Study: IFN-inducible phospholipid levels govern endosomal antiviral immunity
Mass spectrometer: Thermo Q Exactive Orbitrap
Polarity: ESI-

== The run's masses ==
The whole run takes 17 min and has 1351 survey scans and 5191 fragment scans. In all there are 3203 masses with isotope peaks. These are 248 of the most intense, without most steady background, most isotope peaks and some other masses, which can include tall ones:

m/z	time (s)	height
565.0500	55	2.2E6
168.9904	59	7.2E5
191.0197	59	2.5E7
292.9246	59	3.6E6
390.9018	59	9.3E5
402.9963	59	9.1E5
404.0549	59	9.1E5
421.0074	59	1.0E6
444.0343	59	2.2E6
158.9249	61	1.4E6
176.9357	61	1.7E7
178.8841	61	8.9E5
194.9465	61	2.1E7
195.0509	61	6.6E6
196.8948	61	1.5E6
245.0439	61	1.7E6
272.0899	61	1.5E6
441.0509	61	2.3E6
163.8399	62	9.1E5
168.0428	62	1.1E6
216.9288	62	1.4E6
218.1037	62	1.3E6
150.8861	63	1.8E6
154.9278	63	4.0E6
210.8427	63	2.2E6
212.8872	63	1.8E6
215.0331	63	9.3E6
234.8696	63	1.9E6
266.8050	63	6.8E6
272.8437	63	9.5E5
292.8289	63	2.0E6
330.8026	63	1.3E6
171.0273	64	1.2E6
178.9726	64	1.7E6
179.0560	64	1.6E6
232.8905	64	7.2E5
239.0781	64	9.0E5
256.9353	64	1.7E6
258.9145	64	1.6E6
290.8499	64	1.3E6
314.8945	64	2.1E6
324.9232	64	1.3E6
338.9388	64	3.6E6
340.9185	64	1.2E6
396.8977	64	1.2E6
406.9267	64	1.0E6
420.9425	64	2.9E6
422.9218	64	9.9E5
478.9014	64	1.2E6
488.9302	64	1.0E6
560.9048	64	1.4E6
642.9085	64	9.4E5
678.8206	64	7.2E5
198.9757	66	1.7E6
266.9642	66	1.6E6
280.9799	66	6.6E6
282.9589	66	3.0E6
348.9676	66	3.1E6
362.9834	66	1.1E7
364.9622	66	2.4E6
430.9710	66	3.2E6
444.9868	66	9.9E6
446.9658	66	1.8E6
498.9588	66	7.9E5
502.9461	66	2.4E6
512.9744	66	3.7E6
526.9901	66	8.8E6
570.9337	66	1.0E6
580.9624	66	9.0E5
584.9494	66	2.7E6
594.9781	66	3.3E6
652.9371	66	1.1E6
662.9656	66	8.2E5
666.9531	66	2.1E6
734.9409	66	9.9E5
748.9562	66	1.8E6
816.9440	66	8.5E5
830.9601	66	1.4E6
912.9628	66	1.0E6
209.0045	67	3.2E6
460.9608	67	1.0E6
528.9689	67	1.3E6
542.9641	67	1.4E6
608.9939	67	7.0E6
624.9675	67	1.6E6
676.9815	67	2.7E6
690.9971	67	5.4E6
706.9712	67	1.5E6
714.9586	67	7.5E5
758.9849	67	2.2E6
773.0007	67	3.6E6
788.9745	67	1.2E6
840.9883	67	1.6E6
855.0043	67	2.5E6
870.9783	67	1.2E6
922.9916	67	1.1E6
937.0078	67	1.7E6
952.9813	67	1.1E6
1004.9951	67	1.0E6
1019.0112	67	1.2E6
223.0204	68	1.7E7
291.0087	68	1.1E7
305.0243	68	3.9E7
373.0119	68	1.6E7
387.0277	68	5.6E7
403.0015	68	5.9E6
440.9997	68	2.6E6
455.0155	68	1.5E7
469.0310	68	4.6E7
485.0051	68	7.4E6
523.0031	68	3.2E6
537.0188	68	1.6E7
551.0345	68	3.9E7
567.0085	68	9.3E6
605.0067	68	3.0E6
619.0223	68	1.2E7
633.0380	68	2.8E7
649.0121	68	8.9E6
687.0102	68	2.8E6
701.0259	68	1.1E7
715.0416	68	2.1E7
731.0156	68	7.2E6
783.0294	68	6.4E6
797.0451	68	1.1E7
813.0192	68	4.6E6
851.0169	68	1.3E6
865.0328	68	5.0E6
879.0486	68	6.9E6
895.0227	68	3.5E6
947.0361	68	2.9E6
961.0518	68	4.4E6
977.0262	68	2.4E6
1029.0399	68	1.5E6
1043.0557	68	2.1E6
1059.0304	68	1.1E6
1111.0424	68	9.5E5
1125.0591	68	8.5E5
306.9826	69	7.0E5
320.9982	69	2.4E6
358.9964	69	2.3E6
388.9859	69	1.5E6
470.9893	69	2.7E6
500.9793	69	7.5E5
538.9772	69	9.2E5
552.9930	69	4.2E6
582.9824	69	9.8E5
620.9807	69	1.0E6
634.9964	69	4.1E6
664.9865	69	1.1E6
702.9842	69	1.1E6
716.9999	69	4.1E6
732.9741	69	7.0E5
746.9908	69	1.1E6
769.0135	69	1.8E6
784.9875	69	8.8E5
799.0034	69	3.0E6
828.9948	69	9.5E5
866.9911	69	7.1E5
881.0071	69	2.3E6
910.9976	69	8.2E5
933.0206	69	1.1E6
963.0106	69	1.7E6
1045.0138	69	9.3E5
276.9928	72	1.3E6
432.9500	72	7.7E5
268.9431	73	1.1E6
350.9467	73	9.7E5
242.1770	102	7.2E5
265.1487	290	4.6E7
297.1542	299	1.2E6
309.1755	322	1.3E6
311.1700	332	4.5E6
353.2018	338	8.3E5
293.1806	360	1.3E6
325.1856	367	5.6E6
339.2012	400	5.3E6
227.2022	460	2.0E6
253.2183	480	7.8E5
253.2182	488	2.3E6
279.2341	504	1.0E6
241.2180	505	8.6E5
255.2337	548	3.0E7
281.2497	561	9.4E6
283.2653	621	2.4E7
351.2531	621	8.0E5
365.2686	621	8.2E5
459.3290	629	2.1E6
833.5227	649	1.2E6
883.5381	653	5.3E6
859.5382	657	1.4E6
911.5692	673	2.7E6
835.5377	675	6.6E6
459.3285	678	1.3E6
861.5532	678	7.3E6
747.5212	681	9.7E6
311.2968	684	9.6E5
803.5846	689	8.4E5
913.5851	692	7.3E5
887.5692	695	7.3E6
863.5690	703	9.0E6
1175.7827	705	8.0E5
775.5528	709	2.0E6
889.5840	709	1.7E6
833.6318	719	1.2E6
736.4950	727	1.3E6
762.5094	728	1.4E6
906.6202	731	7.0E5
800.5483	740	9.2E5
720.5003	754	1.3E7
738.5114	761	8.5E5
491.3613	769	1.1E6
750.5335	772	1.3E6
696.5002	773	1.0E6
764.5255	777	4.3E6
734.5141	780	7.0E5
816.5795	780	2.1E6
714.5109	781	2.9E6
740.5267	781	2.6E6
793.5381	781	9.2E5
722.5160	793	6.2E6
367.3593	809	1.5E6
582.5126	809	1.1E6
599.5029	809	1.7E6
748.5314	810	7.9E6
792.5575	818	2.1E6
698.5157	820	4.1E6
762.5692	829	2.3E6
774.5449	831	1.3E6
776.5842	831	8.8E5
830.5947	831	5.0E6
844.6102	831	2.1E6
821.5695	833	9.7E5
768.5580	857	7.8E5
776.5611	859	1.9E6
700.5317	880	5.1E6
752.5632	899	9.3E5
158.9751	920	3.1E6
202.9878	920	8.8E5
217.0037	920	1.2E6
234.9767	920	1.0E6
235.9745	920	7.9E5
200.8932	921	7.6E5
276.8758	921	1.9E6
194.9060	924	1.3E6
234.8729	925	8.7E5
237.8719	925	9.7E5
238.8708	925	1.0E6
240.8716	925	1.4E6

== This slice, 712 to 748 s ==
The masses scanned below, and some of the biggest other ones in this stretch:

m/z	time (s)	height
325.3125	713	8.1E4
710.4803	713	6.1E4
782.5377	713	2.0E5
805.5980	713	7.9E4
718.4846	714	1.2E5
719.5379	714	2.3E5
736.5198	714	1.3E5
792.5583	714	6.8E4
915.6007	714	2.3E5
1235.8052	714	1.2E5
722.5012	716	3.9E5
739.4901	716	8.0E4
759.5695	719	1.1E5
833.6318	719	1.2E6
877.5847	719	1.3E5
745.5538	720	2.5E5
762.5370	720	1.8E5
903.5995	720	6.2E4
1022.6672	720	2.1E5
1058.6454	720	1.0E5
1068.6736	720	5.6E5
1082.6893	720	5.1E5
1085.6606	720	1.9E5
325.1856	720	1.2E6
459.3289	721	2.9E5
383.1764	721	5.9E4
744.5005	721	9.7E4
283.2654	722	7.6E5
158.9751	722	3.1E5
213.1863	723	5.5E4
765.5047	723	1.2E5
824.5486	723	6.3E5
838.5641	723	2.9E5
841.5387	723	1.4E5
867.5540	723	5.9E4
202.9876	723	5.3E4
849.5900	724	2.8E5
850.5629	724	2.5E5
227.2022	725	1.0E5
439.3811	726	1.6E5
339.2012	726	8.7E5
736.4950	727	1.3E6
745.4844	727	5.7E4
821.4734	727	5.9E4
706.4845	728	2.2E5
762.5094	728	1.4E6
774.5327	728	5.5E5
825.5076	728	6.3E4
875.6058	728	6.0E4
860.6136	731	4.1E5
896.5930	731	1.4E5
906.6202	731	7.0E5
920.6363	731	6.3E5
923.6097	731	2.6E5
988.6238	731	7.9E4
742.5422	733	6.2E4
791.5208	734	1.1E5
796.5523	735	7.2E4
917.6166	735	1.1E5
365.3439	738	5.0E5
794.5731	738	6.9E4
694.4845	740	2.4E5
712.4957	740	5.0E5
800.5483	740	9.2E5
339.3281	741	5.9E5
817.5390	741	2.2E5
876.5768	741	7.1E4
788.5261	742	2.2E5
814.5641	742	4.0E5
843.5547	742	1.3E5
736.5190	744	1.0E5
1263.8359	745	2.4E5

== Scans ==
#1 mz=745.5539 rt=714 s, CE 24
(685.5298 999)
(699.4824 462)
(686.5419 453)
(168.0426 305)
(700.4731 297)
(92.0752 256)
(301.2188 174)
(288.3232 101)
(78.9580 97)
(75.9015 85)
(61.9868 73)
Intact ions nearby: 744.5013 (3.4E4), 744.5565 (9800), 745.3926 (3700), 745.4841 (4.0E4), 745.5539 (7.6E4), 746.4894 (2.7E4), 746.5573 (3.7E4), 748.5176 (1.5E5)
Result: Fragments are those of a sphingomyelin. Mass fits SM 34:2;O2, C39H77N2O6P, as [M+HCOO]-.

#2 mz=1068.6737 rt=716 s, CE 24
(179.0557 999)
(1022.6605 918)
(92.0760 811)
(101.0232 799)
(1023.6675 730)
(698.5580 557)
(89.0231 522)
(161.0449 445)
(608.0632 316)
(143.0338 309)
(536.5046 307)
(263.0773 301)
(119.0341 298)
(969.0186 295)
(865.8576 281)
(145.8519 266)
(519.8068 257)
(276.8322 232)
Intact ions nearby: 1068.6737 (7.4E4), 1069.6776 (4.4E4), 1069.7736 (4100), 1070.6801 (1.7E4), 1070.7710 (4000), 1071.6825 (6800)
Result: Tentative composition C53H98NO20-.

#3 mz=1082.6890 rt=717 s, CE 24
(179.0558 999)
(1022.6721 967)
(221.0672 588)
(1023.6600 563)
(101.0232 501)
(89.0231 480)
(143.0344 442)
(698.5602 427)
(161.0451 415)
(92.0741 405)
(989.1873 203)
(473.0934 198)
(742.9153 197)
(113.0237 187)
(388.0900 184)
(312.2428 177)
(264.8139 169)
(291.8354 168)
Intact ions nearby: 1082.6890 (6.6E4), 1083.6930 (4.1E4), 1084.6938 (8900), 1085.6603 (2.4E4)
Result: Tentative composition C54H100NO20-. Another ion of the same compound would help confirm this.

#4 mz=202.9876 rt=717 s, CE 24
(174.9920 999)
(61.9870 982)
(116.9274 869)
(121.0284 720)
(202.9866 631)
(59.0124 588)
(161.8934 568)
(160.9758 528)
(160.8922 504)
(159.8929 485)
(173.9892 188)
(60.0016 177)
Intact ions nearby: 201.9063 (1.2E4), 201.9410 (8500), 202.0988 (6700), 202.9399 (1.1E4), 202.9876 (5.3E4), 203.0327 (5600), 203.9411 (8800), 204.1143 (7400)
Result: Neutral losses: CO to 174.9920, C2H2O to 160.9758.

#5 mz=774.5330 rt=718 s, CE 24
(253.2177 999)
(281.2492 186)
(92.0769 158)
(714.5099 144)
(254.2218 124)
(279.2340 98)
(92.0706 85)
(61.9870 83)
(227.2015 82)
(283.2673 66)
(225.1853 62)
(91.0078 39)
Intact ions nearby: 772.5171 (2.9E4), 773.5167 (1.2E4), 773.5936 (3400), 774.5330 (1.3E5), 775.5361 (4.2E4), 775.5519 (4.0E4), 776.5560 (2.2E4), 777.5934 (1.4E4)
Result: Lipid: PC 16:1_16:1 (C40H76NO8P, [M+HCOO]-). Double-bond positions are not determined.

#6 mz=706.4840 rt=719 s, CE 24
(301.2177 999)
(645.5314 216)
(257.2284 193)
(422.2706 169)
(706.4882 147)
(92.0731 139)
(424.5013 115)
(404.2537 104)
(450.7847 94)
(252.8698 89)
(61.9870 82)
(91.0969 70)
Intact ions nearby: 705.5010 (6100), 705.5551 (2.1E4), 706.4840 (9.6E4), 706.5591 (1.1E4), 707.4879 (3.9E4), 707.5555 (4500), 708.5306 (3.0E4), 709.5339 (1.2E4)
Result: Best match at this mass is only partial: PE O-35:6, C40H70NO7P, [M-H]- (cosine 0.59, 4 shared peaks).

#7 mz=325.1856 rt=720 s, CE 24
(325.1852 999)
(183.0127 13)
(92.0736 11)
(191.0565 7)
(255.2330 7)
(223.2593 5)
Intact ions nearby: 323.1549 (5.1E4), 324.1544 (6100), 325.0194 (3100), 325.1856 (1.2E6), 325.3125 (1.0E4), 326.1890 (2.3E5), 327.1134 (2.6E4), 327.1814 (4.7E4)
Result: Tentative composition C18H29O3S-. A better scan would help confirm this.

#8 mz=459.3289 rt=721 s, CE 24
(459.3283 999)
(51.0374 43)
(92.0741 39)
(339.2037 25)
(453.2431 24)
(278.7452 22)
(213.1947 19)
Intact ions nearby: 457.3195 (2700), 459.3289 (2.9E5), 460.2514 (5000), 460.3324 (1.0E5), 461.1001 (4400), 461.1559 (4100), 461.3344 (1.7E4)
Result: Tentative composition C32H43O2-. Possibly formed in the source.

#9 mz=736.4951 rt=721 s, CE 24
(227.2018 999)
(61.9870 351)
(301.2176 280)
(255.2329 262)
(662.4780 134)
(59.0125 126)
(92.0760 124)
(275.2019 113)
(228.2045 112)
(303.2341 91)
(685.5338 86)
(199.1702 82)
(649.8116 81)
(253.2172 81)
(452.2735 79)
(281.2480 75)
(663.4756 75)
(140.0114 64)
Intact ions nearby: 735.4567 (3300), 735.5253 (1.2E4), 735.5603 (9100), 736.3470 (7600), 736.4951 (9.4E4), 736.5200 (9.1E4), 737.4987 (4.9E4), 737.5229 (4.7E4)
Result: Tentative composition C41H71NO8P-. Estimated probability 0.75. Likely class: Glycerophospholipids. The spectrum may be mixed.

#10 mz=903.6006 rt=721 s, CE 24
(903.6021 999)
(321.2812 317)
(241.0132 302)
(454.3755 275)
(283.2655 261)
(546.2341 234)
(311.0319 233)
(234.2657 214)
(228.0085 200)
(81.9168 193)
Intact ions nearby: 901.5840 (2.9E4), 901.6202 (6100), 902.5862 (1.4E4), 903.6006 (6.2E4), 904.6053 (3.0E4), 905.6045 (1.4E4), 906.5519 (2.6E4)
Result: Lipid: PI 18:0_21:2 (C48H89O13P, [M-H]-).

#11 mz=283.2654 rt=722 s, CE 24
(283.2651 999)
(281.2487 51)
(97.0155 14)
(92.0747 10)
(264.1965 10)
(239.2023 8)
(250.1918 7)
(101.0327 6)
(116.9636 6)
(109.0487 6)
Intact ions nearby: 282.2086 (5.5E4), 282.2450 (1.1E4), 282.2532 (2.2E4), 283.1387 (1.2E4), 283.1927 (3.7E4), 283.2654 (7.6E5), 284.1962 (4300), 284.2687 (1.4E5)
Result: The ion is C18H35O2-. Possibly formed in the source.

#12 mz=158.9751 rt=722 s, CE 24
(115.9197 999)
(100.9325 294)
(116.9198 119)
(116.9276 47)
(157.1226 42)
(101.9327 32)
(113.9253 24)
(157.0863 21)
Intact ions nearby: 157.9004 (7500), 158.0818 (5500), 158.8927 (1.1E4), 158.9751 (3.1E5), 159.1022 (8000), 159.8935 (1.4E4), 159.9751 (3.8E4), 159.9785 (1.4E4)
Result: Reads as inorganic or metal-containing ion. Estimated probability 0.80.

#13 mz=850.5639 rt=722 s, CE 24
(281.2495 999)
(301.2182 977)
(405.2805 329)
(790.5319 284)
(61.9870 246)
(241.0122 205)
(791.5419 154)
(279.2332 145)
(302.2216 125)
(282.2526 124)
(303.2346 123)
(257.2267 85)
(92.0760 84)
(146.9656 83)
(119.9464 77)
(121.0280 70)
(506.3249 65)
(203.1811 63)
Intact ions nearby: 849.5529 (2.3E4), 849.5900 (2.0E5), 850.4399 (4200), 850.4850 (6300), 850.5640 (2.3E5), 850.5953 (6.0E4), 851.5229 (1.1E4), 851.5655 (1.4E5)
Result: The ion is C47H81NO10P-. Estimated probability 1.00. Likely class: Glycerophospholipids.

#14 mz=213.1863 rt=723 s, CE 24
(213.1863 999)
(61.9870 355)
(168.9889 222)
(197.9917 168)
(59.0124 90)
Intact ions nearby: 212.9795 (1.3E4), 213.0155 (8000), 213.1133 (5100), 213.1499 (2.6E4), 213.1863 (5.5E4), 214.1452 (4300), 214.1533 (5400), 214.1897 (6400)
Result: Tentative composition C13H25O2-. The spectrum may be mixed.

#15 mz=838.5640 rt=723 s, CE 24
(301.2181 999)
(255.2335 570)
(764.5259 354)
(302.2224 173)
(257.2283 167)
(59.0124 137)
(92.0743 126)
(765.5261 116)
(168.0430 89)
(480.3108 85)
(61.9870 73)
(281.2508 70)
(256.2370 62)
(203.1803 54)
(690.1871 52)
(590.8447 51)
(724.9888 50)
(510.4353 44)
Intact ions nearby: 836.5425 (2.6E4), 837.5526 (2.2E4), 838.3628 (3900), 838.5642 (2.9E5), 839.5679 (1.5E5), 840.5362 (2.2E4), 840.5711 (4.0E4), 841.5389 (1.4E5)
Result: The fragments point to phosphatidylcholine: PC 16:0_20:5, C44H78NO8P, [M+CH3COO]-. Double-bond positions are not determined.

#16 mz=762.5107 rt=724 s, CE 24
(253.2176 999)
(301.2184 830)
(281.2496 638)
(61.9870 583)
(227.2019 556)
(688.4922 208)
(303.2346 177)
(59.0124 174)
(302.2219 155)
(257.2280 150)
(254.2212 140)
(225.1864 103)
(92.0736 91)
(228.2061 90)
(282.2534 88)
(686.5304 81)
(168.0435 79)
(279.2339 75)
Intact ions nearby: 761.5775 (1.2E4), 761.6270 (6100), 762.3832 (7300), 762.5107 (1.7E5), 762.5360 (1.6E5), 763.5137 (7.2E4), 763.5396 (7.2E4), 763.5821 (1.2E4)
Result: The ion is C43H73NO8P-. Estimated probability 0.98. Likely class: Glycerophospholipids.

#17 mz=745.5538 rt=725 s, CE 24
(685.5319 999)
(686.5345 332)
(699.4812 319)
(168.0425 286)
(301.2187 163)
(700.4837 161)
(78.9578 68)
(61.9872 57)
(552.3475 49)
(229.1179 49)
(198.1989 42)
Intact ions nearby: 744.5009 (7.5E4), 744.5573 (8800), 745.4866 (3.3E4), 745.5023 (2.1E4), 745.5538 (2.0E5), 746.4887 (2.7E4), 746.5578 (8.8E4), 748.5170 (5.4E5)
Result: Fragments are those of a sphingomyelin. Mass fits SM 34:2;O2, C39H77N2O6P, as [M+HCOO]-.

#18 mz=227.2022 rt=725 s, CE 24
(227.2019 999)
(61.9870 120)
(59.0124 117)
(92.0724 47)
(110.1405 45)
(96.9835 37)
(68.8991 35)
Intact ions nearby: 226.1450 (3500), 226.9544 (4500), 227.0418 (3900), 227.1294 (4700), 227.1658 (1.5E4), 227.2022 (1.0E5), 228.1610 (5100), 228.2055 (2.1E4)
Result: Tentative composition C14H27O2-. Possibly formed in the source.

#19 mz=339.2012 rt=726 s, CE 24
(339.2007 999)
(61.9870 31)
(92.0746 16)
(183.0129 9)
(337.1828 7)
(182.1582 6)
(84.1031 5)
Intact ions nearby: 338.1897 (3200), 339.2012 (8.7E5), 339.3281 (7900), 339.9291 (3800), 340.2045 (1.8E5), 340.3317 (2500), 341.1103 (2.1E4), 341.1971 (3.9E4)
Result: Tentative composition C19H31O3S-. A better scan would help confirm this.

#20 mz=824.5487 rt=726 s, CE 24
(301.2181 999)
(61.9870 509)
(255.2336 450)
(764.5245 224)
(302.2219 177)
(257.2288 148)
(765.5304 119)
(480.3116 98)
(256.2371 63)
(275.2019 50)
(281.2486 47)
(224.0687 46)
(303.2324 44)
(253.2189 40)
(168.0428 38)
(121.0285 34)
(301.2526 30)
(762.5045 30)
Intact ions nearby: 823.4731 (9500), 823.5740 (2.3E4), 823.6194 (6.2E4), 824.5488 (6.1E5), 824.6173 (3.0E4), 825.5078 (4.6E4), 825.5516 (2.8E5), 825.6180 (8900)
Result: Appears at about the same time as scan 15, and together they fit one molecule, C44H78NO8P, as [M+CH3COO]- there and [M+HCOO]- here. [M+HCOO]- of PC 16:0_20:5, C44H78NO8P (rule-based lipid annotation). Chain lengths come from the fragments; sn-positions and double-bond positions are open.

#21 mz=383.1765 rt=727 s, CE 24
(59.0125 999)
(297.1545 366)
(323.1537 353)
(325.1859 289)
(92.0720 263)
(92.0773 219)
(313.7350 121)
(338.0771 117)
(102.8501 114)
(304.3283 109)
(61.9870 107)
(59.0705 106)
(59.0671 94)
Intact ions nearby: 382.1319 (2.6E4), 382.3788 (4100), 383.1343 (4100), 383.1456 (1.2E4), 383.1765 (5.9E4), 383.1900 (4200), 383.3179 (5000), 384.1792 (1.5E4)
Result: Neutral losses: C2H4O2 to 323.1537, C12H20O10 to 59.0705.

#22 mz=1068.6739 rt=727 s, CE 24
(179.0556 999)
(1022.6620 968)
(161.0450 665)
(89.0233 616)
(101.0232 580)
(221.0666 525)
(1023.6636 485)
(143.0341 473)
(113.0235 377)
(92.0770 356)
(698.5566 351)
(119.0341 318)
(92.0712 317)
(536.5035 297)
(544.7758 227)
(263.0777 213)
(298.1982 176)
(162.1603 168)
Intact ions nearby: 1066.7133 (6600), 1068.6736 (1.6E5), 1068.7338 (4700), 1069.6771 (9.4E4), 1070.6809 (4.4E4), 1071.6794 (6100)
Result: Comes out with scan 3, and the two masses fit one molecule, C52H97NO18, as [M+CH3COO]- there and [M+HCOO]- here. The ion is then C53H98NO20-.

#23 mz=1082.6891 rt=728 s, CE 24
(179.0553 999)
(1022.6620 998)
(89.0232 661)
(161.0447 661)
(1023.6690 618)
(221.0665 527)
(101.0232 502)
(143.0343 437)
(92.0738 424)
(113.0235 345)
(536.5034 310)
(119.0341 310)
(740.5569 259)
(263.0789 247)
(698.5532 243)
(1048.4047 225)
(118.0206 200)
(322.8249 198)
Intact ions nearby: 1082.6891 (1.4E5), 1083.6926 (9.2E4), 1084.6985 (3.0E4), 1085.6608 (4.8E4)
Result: Tentative composition C54H100NO20-. Another ion of the same compound would help confirm this.

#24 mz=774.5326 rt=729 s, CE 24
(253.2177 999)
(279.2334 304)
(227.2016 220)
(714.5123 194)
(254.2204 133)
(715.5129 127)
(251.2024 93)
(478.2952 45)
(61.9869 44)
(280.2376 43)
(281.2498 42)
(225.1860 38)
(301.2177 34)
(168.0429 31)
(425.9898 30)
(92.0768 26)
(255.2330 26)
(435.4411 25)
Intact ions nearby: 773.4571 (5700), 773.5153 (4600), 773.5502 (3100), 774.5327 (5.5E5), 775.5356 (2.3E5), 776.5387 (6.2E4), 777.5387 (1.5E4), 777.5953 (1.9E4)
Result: Fragments are those of a phosphatidylcholine. Mass fits PC 16:1_16:1, C40H76NO8P, as [M+HCOO]-.

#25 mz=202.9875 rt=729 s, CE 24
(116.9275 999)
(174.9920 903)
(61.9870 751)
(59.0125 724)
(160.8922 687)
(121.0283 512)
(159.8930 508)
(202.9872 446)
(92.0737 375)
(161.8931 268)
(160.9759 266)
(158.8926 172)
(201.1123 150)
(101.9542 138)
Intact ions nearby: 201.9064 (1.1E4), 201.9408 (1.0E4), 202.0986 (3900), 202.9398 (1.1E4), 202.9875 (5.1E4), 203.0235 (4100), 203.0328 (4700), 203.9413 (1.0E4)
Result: Reads as inorganic or metal-containing ion. A better scan would help confirm this. Estimated probability 0.78.

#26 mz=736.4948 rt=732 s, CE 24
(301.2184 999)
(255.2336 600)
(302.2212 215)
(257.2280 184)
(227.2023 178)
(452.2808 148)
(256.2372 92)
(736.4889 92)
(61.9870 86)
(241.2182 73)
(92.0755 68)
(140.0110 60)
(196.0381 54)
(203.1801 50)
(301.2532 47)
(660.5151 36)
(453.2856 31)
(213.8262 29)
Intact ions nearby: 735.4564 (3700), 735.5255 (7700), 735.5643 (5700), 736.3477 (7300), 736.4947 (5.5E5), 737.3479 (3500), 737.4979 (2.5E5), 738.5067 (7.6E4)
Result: Lipid: PE 16:0_20:5 (C41H72NO8P, [M-H]-).

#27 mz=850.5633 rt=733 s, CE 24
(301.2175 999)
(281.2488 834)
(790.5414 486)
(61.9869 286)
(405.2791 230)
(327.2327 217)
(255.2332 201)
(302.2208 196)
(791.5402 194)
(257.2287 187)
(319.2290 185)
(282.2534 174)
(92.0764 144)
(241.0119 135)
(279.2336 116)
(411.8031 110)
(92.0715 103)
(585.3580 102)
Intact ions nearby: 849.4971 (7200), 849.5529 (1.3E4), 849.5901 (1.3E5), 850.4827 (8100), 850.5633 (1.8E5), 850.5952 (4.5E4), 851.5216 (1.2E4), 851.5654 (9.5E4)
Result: PC 18:1_20:5, C46H80NO8P, [M+HCOO]-; phosphatidylcholine by its class-specific fragments. Chain lengths come from the fragments; sn-positions and double-bond positions are open.

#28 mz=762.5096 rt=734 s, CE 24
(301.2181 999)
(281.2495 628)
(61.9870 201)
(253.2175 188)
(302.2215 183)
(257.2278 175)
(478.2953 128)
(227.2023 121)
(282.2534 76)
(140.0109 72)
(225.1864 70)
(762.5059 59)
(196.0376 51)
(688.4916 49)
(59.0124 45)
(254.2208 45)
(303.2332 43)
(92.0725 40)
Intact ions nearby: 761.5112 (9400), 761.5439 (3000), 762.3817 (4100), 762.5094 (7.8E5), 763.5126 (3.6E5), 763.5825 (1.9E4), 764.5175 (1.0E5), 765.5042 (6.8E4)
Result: The fragments point to phosphatidylethanolamine: PE 18:1_20:5, C43H74NO8P, [M-H]-. Double-bond positions are not determined.

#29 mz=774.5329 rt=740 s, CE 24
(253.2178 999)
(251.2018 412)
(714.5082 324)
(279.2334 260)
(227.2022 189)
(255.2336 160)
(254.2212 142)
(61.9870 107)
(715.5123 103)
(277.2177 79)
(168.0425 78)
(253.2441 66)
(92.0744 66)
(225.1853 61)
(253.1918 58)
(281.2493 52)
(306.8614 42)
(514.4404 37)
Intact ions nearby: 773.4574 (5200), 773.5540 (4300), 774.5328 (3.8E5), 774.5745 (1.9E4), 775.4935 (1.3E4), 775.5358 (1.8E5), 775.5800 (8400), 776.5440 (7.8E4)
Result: PC 16:1_16:1, C40H76NO8P, [M+HCOO]-; phosphatidylcholine by its class-specific fragments.

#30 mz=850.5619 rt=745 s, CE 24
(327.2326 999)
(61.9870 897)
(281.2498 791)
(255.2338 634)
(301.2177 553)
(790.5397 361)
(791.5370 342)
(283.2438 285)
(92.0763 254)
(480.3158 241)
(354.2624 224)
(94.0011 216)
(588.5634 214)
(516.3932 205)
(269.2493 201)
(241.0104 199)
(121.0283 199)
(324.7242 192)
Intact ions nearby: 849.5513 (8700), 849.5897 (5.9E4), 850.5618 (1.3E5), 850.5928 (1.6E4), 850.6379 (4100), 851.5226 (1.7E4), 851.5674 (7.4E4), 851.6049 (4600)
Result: PC 38:6, C46H80NO8P, [M+HCOO]-; phosphatidylcholine by its class-specific fragments.

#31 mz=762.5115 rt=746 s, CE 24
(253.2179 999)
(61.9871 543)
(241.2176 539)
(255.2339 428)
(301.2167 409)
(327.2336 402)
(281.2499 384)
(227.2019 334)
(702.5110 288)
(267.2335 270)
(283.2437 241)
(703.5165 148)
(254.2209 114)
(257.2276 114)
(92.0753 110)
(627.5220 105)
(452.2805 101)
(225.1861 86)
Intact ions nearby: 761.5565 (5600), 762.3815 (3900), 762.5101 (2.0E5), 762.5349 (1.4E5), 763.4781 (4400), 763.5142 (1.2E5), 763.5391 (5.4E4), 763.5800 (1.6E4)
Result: phosphatidylethanolamine; PE 38:6; C43H74NO8P; [M-H]-. Sum composition; the individual chains are not resolved.

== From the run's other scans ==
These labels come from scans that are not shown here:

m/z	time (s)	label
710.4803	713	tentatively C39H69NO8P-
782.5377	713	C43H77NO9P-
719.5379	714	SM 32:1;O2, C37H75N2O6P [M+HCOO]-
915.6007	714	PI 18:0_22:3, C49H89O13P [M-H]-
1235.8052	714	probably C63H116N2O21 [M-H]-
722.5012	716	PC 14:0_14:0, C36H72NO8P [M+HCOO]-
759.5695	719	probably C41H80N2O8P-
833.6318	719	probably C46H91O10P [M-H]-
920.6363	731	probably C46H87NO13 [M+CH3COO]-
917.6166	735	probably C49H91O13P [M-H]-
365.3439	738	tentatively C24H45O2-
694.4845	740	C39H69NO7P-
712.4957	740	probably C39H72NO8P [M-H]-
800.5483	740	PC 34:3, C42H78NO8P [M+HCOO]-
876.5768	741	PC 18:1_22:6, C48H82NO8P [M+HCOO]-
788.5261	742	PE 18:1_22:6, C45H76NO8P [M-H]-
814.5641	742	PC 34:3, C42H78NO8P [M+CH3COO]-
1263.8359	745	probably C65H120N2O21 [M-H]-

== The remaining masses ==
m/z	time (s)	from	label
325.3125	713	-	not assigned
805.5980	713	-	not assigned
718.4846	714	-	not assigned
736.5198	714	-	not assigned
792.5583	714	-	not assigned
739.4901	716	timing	probably [M+NO3]- of the molecule that gives 722.5012 (PC 14:0_14:0)
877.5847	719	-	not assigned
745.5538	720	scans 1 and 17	SM 34:2;O2, C39H77N2O6P [M+HCOO]-
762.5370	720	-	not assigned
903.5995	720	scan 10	PI 18:0_21:2, C48H89O13P [M-H]-
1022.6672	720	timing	probably [M-H]- of the molecule that gives 1068.6736 (tentatively C52H97NO18)
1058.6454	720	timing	probably [M+Cl]- of the molecule that gives 1068.6736 (tentatively C52H97NO18)
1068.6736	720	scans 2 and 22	tentatively C53H98NO20-, which with 1022.6672, 1058.6454 and 1085.6606 fits [M+HCOO]- of C52H97NO18
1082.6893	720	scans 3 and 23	tentatively C54H100NO20-
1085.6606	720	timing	probably [M+NO3]- of the molecule that gives 1068.6736 (tentatively C52H97NO18)
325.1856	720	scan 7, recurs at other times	tentatively C18H29O3S- (perhaps background, or a peak's tail)
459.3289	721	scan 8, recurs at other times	tentatively C32H43O2- (perhaps background, or a peak's tail)
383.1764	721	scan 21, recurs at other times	not assigned (perhaps background, or a peak's tail)
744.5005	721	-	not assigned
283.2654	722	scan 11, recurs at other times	probably C18H35O2- (perhaps background, or a peak's tail)
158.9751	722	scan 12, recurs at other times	probably an inorganic or metal-containing ion (perhaps background, or a peak's tail)
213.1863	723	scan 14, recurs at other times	tentatively C13H25O2- (the spectrum may be mixed) (perhaps background, or a peak's tail)
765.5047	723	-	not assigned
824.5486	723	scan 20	PC 16:0_20:5, C44H78NO8P [M+HCOO]-
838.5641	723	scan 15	PC 16:0_20:5, C44H78NO8P [M+CH3COO]-
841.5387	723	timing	probably [M+NO3]- of the molecule that gives 824.5486 (PC 16:0_20:5)
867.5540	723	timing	probably [M+NO3]- of the molecule that gives 850.5629 (PC 18:1_20:5)
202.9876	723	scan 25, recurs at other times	probably an inorganic or metal-containing ion (perhaps background, or a peak's tail)
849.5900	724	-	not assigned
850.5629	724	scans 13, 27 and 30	PC 18:1_20:5, C46H80NO8P [M+HCOO]-
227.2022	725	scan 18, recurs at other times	tentatively C14H27O2- (perhaps background, or a peak's tail)
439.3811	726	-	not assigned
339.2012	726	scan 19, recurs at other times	tentatively C19H31O3S- (perhaps background, or a peak's tail)
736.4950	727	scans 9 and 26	PE 16:0_20:5, C41H72NO8P [M-H]-
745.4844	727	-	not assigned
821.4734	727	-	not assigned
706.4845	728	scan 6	not assigned
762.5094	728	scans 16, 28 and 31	PE 18:1_20:5, C43H74NO8P [M-H]-
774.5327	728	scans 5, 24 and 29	PC 16:1_16:1, C40H76NO8P [M+HCOO]-
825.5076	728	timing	probably [M+NO3]- of the molecule that gives 762.5094 (PE 18:1_20:5)
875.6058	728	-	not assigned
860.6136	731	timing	probably [M-H]- of the molecule that gives 920.6363 (C46H87NO13)
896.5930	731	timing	probably [M+Cl]- of the molecule that gives 920.6363 (C46H87NO13)
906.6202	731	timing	probably [M+HCOO]- of the molecule that gives 920.6363 (C46H87NO13)
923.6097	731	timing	probably [M+NO3]- of the molecule that gives 920.6363 (C46H87NO13)
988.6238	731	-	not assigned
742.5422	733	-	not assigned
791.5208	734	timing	probably [M+NO3]- of the molecule that gives 774.5327 (PC 16:1_16:1)
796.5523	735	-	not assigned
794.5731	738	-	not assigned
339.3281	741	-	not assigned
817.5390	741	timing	probably [M+NO3]- of the molecule that gives 800.5483 (PC 34:3)
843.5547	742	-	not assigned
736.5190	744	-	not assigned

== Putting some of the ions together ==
- At 716 s, 2 masses probably come from one molecule, PC 14:0_14:0 (C36H72NO8P): 722.5012 [M+HCOO]- and 739.4901 [M+NO3]-.
- At 720 s, 4 masses probably come from one molecule, C52H97NO18: 1068.6736 [M+HCOO]-, 1022.6672 [M-H]-, 1058.6454 [M+Cl]- and 1085.6606 [M+NO3]-.
- At 723 s, 2 masses probably come from one molecule, PC 16:0_20:5 (C44H78NO8P): 824.5486 [M+HCOO]- and 841.5387 [M+NO3]-.
- At 724 s, 2 masses probably come from one molecule, PC 18:1_20:5 (C46H80NO8P): 850.5629 [M+HCOO]- and 867.5540 [M+NO3]-.
- At 728 s, 2 masses probably come from one molecule, PE 18:1_20:5 (C43H74NO8P): 762.5094 [M-H]- and 825.5076 [M+NO3]-.
- At 728 s, 2 masses probably come from one molecule, PC 16:1_16:1 (C40H76NO8P): 774.5327 [M+HCOO]- and 791.5208 [M+NO3]-.
- At 731 s, 5 masses probably come from one molecule, C46H87NO13: 920.6363 [M+CH3COO]-, 860.6136 [M-H]-, 906.6202 [M+HCOO]-, 896.5930 [M+Cl]- and 923.6097 [M+NO3]-.
- At 740 s, 2 masses probably come from one molecule, PC 34:3 (C42H78NO8P): 800.5483 [M+HCOO]- and 817.5390 [M+NO3]-.